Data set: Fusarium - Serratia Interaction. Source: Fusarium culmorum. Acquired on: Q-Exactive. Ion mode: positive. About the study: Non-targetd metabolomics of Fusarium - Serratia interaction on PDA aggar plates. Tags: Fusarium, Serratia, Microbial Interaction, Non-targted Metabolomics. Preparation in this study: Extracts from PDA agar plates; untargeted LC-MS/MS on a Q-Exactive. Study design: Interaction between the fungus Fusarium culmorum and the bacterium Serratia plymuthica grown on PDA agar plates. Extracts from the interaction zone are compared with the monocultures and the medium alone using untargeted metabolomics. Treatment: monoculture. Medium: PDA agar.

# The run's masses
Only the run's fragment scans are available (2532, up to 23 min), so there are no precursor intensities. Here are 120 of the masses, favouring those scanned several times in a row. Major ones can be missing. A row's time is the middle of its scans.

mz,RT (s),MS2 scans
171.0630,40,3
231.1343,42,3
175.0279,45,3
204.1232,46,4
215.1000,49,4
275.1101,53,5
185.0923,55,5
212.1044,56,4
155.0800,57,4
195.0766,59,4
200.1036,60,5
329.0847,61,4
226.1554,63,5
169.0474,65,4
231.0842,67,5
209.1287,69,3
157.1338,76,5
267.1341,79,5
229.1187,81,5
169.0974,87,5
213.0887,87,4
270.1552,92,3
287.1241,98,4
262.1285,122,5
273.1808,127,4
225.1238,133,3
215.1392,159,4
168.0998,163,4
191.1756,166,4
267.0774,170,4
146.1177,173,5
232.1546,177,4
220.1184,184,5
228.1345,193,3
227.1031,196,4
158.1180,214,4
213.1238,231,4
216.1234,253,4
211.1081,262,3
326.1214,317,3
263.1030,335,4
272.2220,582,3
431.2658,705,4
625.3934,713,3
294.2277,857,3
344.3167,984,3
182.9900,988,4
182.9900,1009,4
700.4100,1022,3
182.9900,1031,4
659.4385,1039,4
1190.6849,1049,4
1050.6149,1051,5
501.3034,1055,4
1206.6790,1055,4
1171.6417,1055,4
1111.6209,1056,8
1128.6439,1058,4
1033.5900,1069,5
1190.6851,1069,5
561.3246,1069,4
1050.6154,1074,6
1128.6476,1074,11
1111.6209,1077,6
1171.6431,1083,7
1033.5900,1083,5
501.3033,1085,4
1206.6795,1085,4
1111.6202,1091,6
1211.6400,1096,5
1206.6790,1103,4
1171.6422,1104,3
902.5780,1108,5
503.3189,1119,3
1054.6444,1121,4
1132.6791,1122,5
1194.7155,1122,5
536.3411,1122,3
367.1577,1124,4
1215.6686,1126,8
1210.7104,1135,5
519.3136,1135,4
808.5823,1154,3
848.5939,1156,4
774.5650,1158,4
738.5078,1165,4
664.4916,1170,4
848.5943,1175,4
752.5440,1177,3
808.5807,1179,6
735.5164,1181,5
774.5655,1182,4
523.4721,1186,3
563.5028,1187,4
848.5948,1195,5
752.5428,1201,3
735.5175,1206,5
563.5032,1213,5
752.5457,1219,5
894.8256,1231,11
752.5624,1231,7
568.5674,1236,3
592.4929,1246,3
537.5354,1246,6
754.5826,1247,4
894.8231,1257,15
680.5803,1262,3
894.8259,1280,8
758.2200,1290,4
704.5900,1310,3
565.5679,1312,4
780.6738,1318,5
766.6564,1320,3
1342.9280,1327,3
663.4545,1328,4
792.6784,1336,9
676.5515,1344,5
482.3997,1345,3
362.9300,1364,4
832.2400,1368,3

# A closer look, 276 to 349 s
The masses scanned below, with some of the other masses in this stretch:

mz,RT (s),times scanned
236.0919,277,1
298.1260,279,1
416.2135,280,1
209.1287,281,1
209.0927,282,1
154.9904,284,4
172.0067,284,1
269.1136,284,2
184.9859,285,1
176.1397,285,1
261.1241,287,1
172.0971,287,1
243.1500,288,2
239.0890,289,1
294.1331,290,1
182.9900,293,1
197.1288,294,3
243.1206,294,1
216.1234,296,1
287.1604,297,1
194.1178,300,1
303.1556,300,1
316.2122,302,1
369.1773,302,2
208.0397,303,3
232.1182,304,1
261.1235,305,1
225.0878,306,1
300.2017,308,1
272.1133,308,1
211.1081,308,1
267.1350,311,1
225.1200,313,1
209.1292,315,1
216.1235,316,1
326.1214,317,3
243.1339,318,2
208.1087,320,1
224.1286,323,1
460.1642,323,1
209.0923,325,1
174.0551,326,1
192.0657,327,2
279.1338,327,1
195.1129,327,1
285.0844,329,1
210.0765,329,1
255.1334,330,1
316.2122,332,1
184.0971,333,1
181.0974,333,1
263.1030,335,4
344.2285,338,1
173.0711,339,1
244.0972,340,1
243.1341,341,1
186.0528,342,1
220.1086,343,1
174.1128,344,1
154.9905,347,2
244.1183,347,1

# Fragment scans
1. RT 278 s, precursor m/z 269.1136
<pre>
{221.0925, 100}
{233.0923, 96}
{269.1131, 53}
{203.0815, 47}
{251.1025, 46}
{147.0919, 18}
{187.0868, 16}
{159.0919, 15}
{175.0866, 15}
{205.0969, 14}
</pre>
C12H17N2O5+; most likely C12H16N2O5 as [M+H]+. No structure assigned. Confidence 0.83.
Peaks:
  147.0919 C9H11N2+
  159.0919 C10H11N2+
  175.0866 C10H11N2O+ (C2H6O4 lost)
  187.0868 C11H11N2O+
  203.0815 C11H11N2O2+
  205.0969 C11H13N2O2+ (CH2O2 + H2O lost)
  221.0925 C11H13N2O3+ (CH4O2 lost)
  233.0923 C12H13N2O3+ (2 H2O lost)
  251.1025 C12H15N2O4+ (H2O lost)
  269.1131 C12H17N2O5+ precursor

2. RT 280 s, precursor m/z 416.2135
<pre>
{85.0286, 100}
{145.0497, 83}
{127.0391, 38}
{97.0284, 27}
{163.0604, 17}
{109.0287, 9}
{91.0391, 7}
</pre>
[M+NH4]+ of C16H30O11; a weak lead is CCCCOC1OC(CO)C(OC2OC(CO)C(O)C(O)C2O)C(O)C1O or something close to it. Confidence 0.52.
Ranked candidates for C16H30O11 [M+NH4]+:
  CCCCOC1OC(CO)C(OC2OC(CO)C(O)C(O)C2O)C(O)C1O 0.34
  none of these 0.66
Peaks:
  85.0286 C4H5O2+
  91.0391 C3H7O3+
  97.0284 C5H5O2+
  109.0287 C6H5O2+
  127.0391 C6H7O3+
  145.0497 C6H9O4+
  163.0604 C6H11O5+

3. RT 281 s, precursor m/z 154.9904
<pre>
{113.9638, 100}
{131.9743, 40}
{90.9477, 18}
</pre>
Likely inorganic or metal-containing ion. Confidence 0.80.

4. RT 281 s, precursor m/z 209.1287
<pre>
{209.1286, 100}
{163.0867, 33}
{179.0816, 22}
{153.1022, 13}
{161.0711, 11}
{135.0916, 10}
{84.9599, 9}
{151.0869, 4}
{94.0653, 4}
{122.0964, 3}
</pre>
Composition C11H17N2O2+; not identified further. Confidence 0.91.
Peaks:
  94.0653 C6H8N+
  122.0964 C8H12N+ (C3H5NO2 lost)
  135.0916 C8H11N2+ (C3H6O2 lost)
  151.0869 C8H11N2O+ (C3H6O lost)
  153.1022 C8H13N2O+ (C3H4O lost)
  161.0711 C9H9N2O+
  163.0867 C9H11N2O+ (C2H6O lost)
  179.0816 C9H11N2O2+ (C2H6 lost)
  209.1286 C11H17N2O2+ precursor

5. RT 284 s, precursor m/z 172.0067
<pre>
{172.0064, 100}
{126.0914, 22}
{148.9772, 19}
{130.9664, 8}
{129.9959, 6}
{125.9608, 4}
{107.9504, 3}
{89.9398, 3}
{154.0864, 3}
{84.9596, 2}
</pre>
Likely inorganic or metal-containing ion. Confidence 0.80.

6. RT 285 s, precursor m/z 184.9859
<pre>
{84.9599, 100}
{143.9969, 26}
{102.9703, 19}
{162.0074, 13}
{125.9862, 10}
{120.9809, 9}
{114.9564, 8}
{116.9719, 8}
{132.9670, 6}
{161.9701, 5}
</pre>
Likely inorganic or metal-containing ion. Confidence 0.80.

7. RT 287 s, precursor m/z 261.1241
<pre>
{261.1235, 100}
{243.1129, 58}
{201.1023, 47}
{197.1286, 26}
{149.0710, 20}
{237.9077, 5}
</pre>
C14H17N2O3+; most likely C14H16N2O3 as [M+H]+. No structure assigned. Confidence 0.79.
Peaks:
  149.0710 C8H9N2O+
  201.1023 C12H13N2O+ (C2H4O2 lost)
  243.1129 C14H15N2O2+ (H2O lost)
  261.1235 C14H17N2O3+ precursor

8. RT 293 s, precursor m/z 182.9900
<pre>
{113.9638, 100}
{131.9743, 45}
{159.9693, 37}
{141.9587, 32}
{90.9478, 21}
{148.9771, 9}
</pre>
Likely inorganic or metal-containing ion. Confidence 0.80.

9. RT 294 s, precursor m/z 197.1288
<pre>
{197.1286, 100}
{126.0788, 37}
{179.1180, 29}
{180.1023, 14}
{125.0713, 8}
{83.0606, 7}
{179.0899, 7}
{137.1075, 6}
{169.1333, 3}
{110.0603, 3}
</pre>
Composition C10H17N2O2+; not identified further. Confidence 1.00.
Peaks:
  83.0606 C4H7N2+
  110.0603 C6H8NO+ (C4H9NO lost)
  125.0713 C6H9N2O+ (C4H8O lost)
  137.1075 C8H13N2+ (C2H4O2 lost)
  169.1333 C9H17N2O+ (CO lost)
  179.1180 C10H15N2O+ (H2O lost)
  180.1023 C10H14NO2+ (NH3 lost)
  197.1286 C10H17N2O2+ precursor

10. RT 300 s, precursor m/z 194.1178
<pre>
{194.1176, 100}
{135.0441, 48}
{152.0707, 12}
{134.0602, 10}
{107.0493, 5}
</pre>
Composition C11H16NO2+; not identified further. Confidence 1.00.
Ranked candidates:
  isoproterenol, CC(C)NCC(O)c1ccc(O)c(O)c1 as [M+H-H2O]+ 0.14
  2-phenyl-2-(propan-2-ylamino)acetic acid, CC(C)NC(C(=O)O)c1ccccc1 as [M+H]+ 0.06
  (4-carboxyphenyl)methyl-trimethylazanium, C[N+](C)(C)Cc1ccc(C(=O)O)cc1 as [M]+ 0.05
  2-phenyl-2-(propylamino)acetic acid, CCCNC(C(=O)O)c1ccccc1 as [M+H]+ 0.04
  none of these 0.71
Peaks:
  107.0493 C7H7O+ (C4H9NO lost)
  134.0602 C8H8NO+ (C3H8O lost)
  135.0441 C8H7O2+ (C3H9N lost)
  152.0707 C8H10NO2+ (C3H6 lost)
  194.1176 C11H16NO2+ precursor

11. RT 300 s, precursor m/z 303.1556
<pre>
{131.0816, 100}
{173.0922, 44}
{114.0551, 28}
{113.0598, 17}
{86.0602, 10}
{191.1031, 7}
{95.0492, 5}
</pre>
Tentatively CC(=O)NC(CCCN(O)C(=O)C=C(C)CCO)C(=O)O (C13H22N2O6, [M+H]+). Confidence 0.67.
Ranked candidates for C13H22N2O6 [M+H]+:
  CC(=O)NC(CCCN(O)C(=O)C=C(C)CCO)C(=O)O 0.67
  none of these 0.33
Peaks:
  86.0602 C4H8NO+
  95.0492 C6H7O+
  113.0598 C6H9O2+
  114.0551 C5H8NO2+
  131.0816 C5H11N2O2+
  173.0922 C7H13N2O3+
  191.1031 C7H15N2O4+

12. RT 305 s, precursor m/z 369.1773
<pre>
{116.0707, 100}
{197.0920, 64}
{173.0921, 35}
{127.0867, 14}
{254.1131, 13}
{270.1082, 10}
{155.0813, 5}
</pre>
Tentative composition C16H25N4O6+. Confidence 0.85.
Peaks:
  116.0707 C5H10NO2+
  127.0867 C6H11N2O+
  155.0813 C7H11N2O2+
  173.0921 C7H13N2O3+
  197.0920 C9H13N2O3+
  254.1131 C11H16N3O4+
  270.1082 C11H16N3O5+ (C5H9NO lost)

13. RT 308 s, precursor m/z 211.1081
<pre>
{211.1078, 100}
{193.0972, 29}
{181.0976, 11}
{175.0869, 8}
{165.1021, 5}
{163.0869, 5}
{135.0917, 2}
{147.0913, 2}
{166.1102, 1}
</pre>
C10H15N2O3+; most likely C10H14N2O3 as [M+H]+. No structure assigned. Confidence 0.93.
Peaks:
  135.0917 C8H11N2+ (C2H4O3 lost)
  147.0913 C9H11N2+ (CH2O2 + H2O lost)
  163.0869 C9H11N2O+ (CH4O2 lost)
  165.1021 C9H13N2O+ (CH2O2 lost)
  175.0869 C10H11N2O+ (2 H2O lost)
  181.0976 C9H13N2O2+ (CH2O lost)
  193.0972 C10H13N2O2+ (H2O lost)
  211.1078 C10H15N2O3+ precursor

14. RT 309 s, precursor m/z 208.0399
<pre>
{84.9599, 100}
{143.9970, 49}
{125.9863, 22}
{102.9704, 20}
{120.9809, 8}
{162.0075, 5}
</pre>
Probably not a sample metabolite as such: calcium adduct ion, CaC7H10N3O2+. Confidence 0.80.

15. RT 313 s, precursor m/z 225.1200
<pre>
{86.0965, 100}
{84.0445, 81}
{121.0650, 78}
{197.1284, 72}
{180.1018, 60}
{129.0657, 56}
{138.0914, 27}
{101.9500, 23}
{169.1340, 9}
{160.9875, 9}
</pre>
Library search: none. No formula scored well. Fragments with one fitting formula: 169.1340 C9H17N2O+, 129.0657 C5H9N2O2+, 86.0965 C5H12N+, 84.0445 C4H6NO+. Commonly read as 86.0965 (leucine or isoleucine immonium), 84.0445 (glutamate or glutamine fragment), though other structures fit.

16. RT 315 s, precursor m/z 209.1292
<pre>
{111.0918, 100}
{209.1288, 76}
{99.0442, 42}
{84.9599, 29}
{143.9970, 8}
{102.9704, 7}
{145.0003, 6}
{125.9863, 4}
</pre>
Composition C11H17N2O2+; not identified further. Confidence 0.99.
Peaks:
  99.0442 C5H7O2+
  111.0918 C6H11N2+ (C5H6O2 lost)
  209.1288 C11H17N2O2+ precursor

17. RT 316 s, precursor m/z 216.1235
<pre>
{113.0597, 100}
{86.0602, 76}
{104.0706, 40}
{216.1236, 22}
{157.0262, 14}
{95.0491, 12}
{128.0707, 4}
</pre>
C10H18NO4+; most likely C10H17NO4 as [M+H]+. No structure assigned. Confidence 0.92.
Ranked candidates for C10H17NO4 [M+H]+:
  Fuscoatramide, CC(=CC(=O)NCCCC(=O)O)CCO 0.22
  CC(=O)CCCC(=O)NCCCC(=O)O (in silico) 0.05
  none of these 0.73
Peaks:
  86.0602 C4H8NO+
  95.0491 C6H7O+
  104.0706 C4H10NO2+
  113.0597 C6H9O2+
  128.0707 C6H10NO2+ (C4H8O2 lost)
  216.1236 C10H18NO4+ precursor

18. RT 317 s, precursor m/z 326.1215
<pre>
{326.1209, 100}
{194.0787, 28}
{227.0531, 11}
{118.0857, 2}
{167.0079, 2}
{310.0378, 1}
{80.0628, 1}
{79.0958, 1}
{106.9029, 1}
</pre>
Tentative composition C13H21NNaO7+. Another ion of the same compound would help confirm this. Confidence 0.69.
Peaks:
  118.0857 C5H12NO2+
  194.0787 C8H13NNaO3+
  227.0531 C8H12NaO6+ (C5H9NO lost)
  326.1209 C13H21NNaO7+ precursor

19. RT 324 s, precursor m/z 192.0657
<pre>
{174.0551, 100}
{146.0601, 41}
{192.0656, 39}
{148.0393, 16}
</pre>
Composition C10H10NO3+; not identified further. Confidence 1.00.
Peaks:
  146.0601 C9H8NO+ (CH2O2 lost)
  148.0393 C8H6NO2+ (C2H4O lost)
  174.0551 C10H8NO2+ (H2O lost)
  192.0656 C10H10NO3+ precursor

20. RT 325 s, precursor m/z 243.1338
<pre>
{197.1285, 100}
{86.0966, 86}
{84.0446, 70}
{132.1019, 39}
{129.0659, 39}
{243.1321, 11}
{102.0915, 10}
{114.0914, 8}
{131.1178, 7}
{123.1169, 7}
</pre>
C11H19N2O4+; most likely C11H18N2O4 as [M+H]+. No structure assigned. Confidence 0.83. Class: Carboxylic acids and derivatives.
Ranked candidates for C11H18N2O4 [M+H]+:
  3-(5-butan-2-yl-3,6-dioxopiperazin-2-yl)propanoic acid, CCC(C)C1NC(=O)C(CCC(=O)O)NC1=O 0.07
  PyroglutamylIsoleucine, CCC(C)C(NC(=O)C1CCC(=O)N1)C(=O)O 0.06
  Pyroglutamylleucine, CC(C)CC(NC(=O)C1CCC(=O)N1)C(=O)O 0.05
  none of these 0.82
Peaks:
  84.0446 C4H6NO+
  86.0966 C5H12N+
  102.0915 C5H12NO+
  114.0914 C6H12NO+
  123.1169 C9H15+
  129.0659 C5H9N2O2+
  131.1178 C6H15N2O+
  132.1019 C6H14NO2+
  197.1285 C10H17N2O2+ (CH2O2 lost)
  243.1321 C11H19N2O4+ precursor

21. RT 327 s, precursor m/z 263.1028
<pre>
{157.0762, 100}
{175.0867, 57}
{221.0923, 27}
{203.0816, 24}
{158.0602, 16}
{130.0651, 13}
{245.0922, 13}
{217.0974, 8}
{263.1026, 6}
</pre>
C13H15N2O4+; most likely C13H14N2O4 as [M+H]+. No structure assigned. Confidence 0.99.
Ranked candidates for C13H14N2O4 [M+H]+:
  CC(=O)N1C(C(=O)O)CC2(O)c3ccccc3NC12 0.40
  2-acetamido-3-(2-oxo-1,3-dihydroindol-3-yl)propanoic acid, CC(=O)NC(CC1C(=O)Nc2ccccc21)C(=O)O 0.16
  none of these 0.44
Peaks:
  130.0651 C9H8N+
  157.0762 C10H9N2+
  158.0602 C10H8NO+
  175.0867 C10H11N2O+ (C3H4O3 lost)
  203.0816 C11H11N2O2+ (C2H4O2 lost)
  217.0974 C12H13N2O2+ (CH2O2 lost)
  221.0923 C11H13N2O3+ (C2H2O lost)
  245.0922 C13H13N2O3+ (H2O lost)
  263.1026 C13H15N2O4+ precursor

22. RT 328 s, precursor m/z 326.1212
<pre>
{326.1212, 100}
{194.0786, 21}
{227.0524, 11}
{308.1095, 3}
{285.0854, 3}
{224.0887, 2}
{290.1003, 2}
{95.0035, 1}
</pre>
Tentative composition C13H21NNaO7+. Confidence 0.68.
Peaks:
  194.0786 C8H13NNaO3+
  224.0887 C9H15NNaO4+
  227.0524 C8H12NaO6+ (C5H9NO lost)
  326.1212 C13H21NNaO7+ precursor

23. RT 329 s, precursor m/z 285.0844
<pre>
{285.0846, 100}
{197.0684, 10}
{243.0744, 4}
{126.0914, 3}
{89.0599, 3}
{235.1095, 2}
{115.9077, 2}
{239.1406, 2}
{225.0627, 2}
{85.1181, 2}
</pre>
Tentative composition C13H14N2NaO4+. Confidence 0.87.
Peaks:
  89.0599 C4H9O2+
  126.0914 C7H12NO+
  197.0684 C10H10N2NaO+ (C3H4O3 lost)
  225.0627 C11H10N2NaO2+ (C2H4O2 lost)
  243.0744 C11H12N2NaO3+ (C2H2O lost)
  285.0846 C13H14N2NaO4+ precursor

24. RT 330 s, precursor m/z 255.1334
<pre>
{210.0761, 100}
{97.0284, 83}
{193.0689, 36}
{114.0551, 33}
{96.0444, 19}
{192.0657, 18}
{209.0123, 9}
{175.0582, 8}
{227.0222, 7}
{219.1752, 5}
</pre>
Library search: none. No formula scored well. Neutral losses: C2H7N to 210.0761. Fragments with one fitting formula: 114.0551 C5H8NO2+, 97.0284 C5H5O2+, 96.0444 C5H6NO+.

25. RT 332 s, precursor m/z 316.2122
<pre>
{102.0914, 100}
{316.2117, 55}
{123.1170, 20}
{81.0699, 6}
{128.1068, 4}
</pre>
C16H30NO5+; most likely C16H29NO5 as [M+H]+. No structure assigned. Confidence 0.91. Class: Fatty Acyls.
Ranked candidates for C16H29NO5 [M+H]+:
  COC(=O)CCC(=O)OCCN1C(C)(C)CC(O)CC1(C)C 0.11
  CC1(C)CC(OC(=O)CCCC(=O)O)CC(C)(C)N1CCO (in silico) 0.03
  COC(=O)CCC(=O)OC1CC(C)(C)N(CCO)C(C)(C)C1 (in silico) 0.03
  none of these 0.83
Peaks:
  81.0699 C6H9+
  102.0914 C5H12NO+
  123.1170 C9H15+
  128.1068 C7H14NO+
  316.2117 C16H30NO5+ precursor

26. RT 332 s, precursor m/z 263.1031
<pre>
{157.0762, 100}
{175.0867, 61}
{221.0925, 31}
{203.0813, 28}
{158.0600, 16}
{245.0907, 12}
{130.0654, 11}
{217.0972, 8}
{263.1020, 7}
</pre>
C13H15N2O4+; most likely C13H14N2O4 as [M+H]+. No structure assigned. Confidence 0.99. Class: Indoles and derivatives.
Ranked candidates for C13H14N2O4 [M+H]+:
  CC(=O)N1C(C(=O)O)CC2(O)c3ccccc3NC12 0.40
  2-acetamido-3-(2-oxo-1,3-dihydroindol-3-yl)propanoic acid, CC(=O)NC(CC1C(=O)Nc2ccccc21)C(=O)O 0.16
  none of these 0.44
Peaks:
  130.0654 C9H8N+
  157.0762 C10H9N2+
  158.0600 C10H8NO+
  175.0867 C10H11N2O+ (C3H4O3 lost)
  203.0813 C11H11N2O2+ (C2H4O2 lost)
  217.0972 C12H13N2O2+ (CH2O2 lost)
  221.0925 C11H13N2O3+ (C2H2O lost)
  263.1020 C13H15N2O4+ precursor

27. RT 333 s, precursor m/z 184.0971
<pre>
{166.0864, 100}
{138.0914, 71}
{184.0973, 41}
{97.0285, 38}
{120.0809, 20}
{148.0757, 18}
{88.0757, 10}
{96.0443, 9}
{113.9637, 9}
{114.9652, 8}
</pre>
C9H14NO3+; most likely C9H13NO3 as [M+H]+. No structure assigned. Confidence 0.88.
Peaks:
  88.0757 C4H10NO+ (C5H4O2 lost)
  96.0443 C5H6NO+ (C4H8O2 lost)
  97.0285 C5H5O2+ (C4H9NO lost)
  120.0809 C8H10N+ (CH2O2 + H2O lost)
  138.0914 C8H12NO+ (CH2O2 lost)
  148.0757 C9H10NO+ (2 H2O lost)
  166.0864 C9H12NO2+ (H2O lost)
  184.0973 C9H14NO3+ precursor

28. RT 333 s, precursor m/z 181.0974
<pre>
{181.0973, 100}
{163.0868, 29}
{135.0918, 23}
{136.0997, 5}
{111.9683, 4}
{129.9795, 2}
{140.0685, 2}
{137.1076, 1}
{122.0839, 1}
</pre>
Composition C9H13N2O2+; not identified further. Confidence 1.00.
Peaks:
  135.0918 C8H11N2+ (CH2O2 lost)
  136.0997 C8H12N2+•
  137.1076 C8H13N2+ (CO2 lost)
  163.0868 C9H11N2O+ (H2O lost)
  181.0973 C9H13N2O2+ precursor

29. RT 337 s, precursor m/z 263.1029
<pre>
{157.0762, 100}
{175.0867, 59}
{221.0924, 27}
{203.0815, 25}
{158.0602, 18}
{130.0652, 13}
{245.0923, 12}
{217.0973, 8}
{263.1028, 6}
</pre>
C13H15N2O4+; most likely C13H14N2O4 as [M+H]+. No structure assigned. Confidence 0.99. Class: Indoles and derivatives.
Ranked candidates for C13H14N2O4 [M+H]+:
  CC(=O)N1C(C(=O)O)CC2(O)c3ccccc3NC12 0.40
  2-acetamido-3-(2-oxo-1,3-dihydroindol-3-yl)propanoic acid, CC(=O)NC(CC1C(=O)Nc2ccccc21)C(=O)O 0.16
  none of these 0.44
Peaks:
  130.0652 C9H8N+
  157.0762 C10H9N2+
  158.0602 C10H8NO+
  175.0867 C10H11N2O+ (C3H4O3 lost)
  203.0815 C11H11N2O2+ (C2H4O2 lost)
  217.0973 C12H13N2O2+ (CH2O2 lost)
  221.0924 C11H13N2O3+ (C2H2O lost)
  245.0923 C13H13N2O3+ (H2O lost)
  263.1028 C13H15N2O4+ precursor

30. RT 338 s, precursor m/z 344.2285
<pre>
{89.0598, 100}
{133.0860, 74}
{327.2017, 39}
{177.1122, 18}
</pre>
C14H30O8, seen as [M+NH4]+; assigned to heptaethylene glycol, OCCOCCOCCOCCOCCOCCOCCO. Confidence 0.96. Class: Organooxygen compounds.
Ranked candidates for C14H30O8 [M+NH4]+:
  heptaethylene glycol, OCCOCCOCCOCCOCCOCCOCCO 0.96
  none of these 0.04
Peaks:
  89.0598 C4H9O2+ (*CCOCCO)
  133.0860 C6H13O3+ (*CCOCCOCCO)
  177.1122 C8H17O4+ (*CCOCCOCCOCCO)
  327.2017 C14H31O8+ (NH3 lost)

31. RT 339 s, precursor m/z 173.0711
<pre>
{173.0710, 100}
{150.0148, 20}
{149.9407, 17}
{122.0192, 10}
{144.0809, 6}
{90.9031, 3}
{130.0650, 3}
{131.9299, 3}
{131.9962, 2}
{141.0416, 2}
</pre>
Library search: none. No formula scored well. Neutral losses: HNCO to 130.0650. Fragments with one fitting formula: 130.0650 C9H8N+. Commonly read as 130.0650 (indole methylene), though other structures fit.

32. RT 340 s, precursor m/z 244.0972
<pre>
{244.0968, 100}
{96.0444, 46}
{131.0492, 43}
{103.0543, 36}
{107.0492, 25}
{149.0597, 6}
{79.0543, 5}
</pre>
Composition C14H14NO3+; not identified further. Confidence 0.94.
Peaks:
  79.0543 C6H7+
  96.0444 C5H6NO+
  103.0543 C8H7+
  107.0492 C7H7O+
  131.0492 C9H7O+
  149.0597 C9H9O2+ (C5H5NO lost)
  244.0968 C14H14NO3+ precursor

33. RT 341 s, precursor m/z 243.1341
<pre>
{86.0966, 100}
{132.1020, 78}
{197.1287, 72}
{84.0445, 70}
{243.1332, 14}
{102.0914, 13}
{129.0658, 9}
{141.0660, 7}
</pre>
C11H19N2O4+; most likely C11H18N2O4 as [M+H]+. No structure assigned. Confidence 0.82. Class: Carboxylic acids and derivatives.
Ranked candidates for C11H18N2O4 [M+H]+:
  3-(5-butan-2-yl-3,6-dioxopiperazin-2-yl)propanoic acid, CCC(C)C1NC(=O)C(CCC(=O)O)NC1=O 0.07
  PyroglutamylIsoleucine, CCC(C)C(NC(=O)C1CCC(=O)N1)C(=O)O 0.06
  Pyroglutamylleucine, CC(C)CC(NC(=O)C1CCC(=O)N1)C(=O)O 0.05
  none of these 0.82
Peaks:
  84.0445 C4H6NO+
  86.0966 C5H12N+
  102.0914 C5H12NO+
  129.0658 C5H9N2O2+
  132.1020 C6H14NO2+
  141.0660 C6H9N2O2+
  197.1287 C10H17N2O2+ (CH2O2 lost)
  243.1332 C11H19N2O4+ precursor

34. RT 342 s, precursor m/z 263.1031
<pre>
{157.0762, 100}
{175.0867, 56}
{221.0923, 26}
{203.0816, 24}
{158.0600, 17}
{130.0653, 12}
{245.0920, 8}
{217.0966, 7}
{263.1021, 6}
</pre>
C13H15N2O4+; most likely C13H14N2O4 as [M+H]+. No structure assigned. Confidence 0.99. Class: Indoles and derivatives.
Ranked candidates for C13H14N2O4 [M+H]+:
  CC(=O)N1C(C(=O)O)CC2(O)c3ccccc3NC12 0.40
  2-acetamido-3-(2-oxo-1,3-dihydroindol-3-yl)propanoic acid, CC(=O)NC(CC1C(=O)Nc2ccccc21)C(=O)O 0.16
  none of these 0.44
Peaks:
  130.0653 C9H8N+
  157.0762 C10H9N2+
  158.0600 C10H8NO+
  175.0867 C10H11N2O+ (C3H4O3 lost)
  203.0816 C11H11N2O2+ (C2H4O2 lost)
  217.0966 C12H13N2O2+ (CH2O2 lost)
  221.0923 C11H13N2O3+ (C2H2O lost)
  245.0920 C13H13N2O3+ (H2O lost)
  263.1021 C13H15N2O4+ precursor

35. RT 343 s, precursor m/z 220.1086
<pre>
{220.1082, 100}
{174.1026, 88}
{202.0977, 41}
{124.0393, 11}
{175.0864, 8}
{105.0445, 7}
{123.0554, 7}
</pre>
[M+H]+ of C11H13N3O2, probably N-(2-oxopiperidin-3-yl)pyridine-2-carboxamide, O=C(NC1CCCNC1=O)c1ccccn1. Confidence 0.75.
Ranked candidates for C11H13N3O2 [M+H]+:
  N-(2-oxopiperidin-3-yl)pyridine-2-carboxamide, O=C(NC1CCCNC1=O)c1ccccn1 0.75
  none of these 0.25
Peaks:
  105.0445 C6H5N2+
  123.0554 C6H7N2O+ (*NC(=O)c1ccccn1)
  124.0393 C6H6NO2+ (C5H8N2 lost)
  174.1026 C10H12N3+ (CH2O2 lost)
  175.0864 C10H11N2O+ (CH3NO lost)
  202.0977 C11H12N3O+ (H2O lost)
  220.1082 C11H14N3O2+ precursor

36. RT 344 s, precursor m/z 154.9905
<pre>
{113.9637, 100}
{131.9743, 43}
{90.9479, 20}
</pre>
Likely inorganic or metal-containing ion. Confidence 0.80.

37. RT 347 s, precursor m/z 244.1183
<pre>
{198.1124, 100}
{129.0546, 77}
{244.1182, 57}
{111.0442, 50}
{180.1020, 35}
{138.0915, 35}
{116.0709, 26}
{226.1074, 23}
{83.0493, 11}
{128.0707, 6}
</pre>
C11H18NO5+; most likely C11H17NO5 as [M+H]+. No structure assigned. Confidence 0.91. Class: Carboxylic acids and derivatives.
Peaks:
  83.0493 C5H7O+
  111.0442 C6H7O2+
  116.0709 C5H10NO2+
  128.0707 C6H10NO2+
  129.0546 C6H9O3+
  138.0915 C8H12NO+
  180.1020 C10H14NO2+ (CH2O2 + H2O lost)
  198.1124 C10H16NO3+ (CH2O2 lost)
  226.1074 C11H16NO4+ (H2O lost)
  244.1182 C11H18NO5+ precursor

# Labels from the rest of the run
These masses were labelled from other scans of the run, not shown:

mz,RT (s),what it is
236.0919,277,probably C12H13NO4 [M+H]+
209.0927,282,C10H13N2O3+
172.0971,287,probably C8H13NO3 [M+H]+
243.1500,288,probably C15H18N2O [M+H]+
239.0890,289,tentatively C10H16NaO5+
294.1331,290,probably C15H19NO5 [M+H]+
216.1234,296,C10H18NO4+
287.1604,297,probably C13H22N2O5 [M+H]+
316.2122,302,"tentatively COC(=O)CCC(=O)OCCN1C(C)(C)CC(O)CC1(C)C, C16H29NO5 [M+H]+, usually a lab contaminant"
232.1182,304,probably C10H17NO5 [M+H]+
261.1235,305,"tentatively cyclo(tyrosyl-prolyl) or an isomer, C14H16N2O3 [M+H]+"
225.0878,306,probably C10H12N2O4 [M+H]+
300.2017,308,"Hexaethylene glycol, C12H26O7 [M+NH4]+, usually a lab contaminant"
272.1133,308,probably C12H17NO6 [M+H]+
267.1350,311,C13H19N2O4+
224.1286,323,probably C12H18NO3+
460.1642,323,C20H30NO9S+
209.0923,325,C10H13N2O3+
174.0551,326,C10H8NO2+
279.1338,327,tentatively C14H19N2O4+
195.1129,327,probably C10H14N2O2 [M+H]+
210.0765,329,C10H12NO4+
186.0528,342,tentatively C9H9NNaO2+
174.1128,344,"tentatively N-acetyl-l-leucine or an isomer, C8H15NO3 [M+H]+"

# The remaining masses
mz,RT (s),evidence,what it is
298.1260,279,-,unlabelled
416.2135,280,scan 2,"tentatively CCCCOC1OC(CO)C(OC2OC(CO)C(O)C(O)C2O)C(O)C1O or an isomer, C16H30O11 [M+NH4]+"
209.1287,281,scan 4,C11H17N2O2+
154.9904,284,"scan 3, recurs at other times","probably an inorganic or metal-containing ion (perhaps background, or a peak's tail)"
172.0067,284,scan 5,probably an inorganic or metal-containing ion
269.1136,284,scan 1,probably C12H16N2O5 [M+H]+
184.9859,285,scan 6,probably an inorganic or metal-containing ion
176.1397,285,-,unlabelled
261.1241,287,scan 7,probably C14H16N2O3 [M+H]+
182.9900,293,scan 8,probably an inorganic or metal-containing ion
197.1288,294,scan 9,C10H17N2O2+
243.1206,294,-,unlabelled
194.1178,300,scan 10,C11H16NO2+
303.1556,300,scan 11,"tentatively CC(=O)NC(CCCN(O)C(=O)C=C(C)CCO)C(=O)O, C13H22N2O6 [M+H]+"
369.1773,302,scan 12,tentatively C16H25N4O6+
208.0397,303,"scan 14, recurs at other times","probably a calcium adduct ion (perhaps background, or a peak's tail)"
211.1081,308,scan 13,probably C10H14N2O3 [M+H]+
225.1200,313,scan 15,unlabelled
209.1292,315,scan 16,C11H17N2O2+
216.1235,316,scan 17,probably C10H17NO4 [M+H]+
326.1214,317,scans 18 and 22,tentatively C13H21NNaO7+
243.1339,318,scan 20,probably C11H18N2O4 [M+H]+
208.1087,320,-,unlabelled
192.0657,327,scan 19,C10H10NO3+
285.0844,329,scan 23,tentatively C13H14N2NaO4+
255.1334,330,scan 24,unlabelled
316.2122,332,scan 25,probably C16H29NO5 [M+H]+
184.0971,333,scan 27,probably C9H13NO3 [M+H]+
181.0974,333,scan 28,C9H13N2O2+
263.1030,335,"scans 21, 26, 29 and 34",probably C13H14N2O4 [M+H]+
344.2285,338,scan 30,"heptaethylene glycol, C14H30O8 [M+NH4]+, usually a lab contaminant"
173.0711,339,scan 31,unlabelled
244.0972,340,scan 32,C14H14NO3+
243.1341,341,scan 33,probably C11H18N2O4 [M+H]+
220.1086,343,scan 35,"likely N-(2-oxopiperidin-3-yl)pyridine-2-carboxamide, C11H13N3O2 [M+H]+"
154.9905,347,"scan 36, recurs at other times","probably an inorganic or metal-containing ion (perhaps background, or a peak's tail)"
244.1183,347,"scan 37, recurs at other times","probably C11H17NO5 [M+H]+ (perhaps background, or a peak's tail)"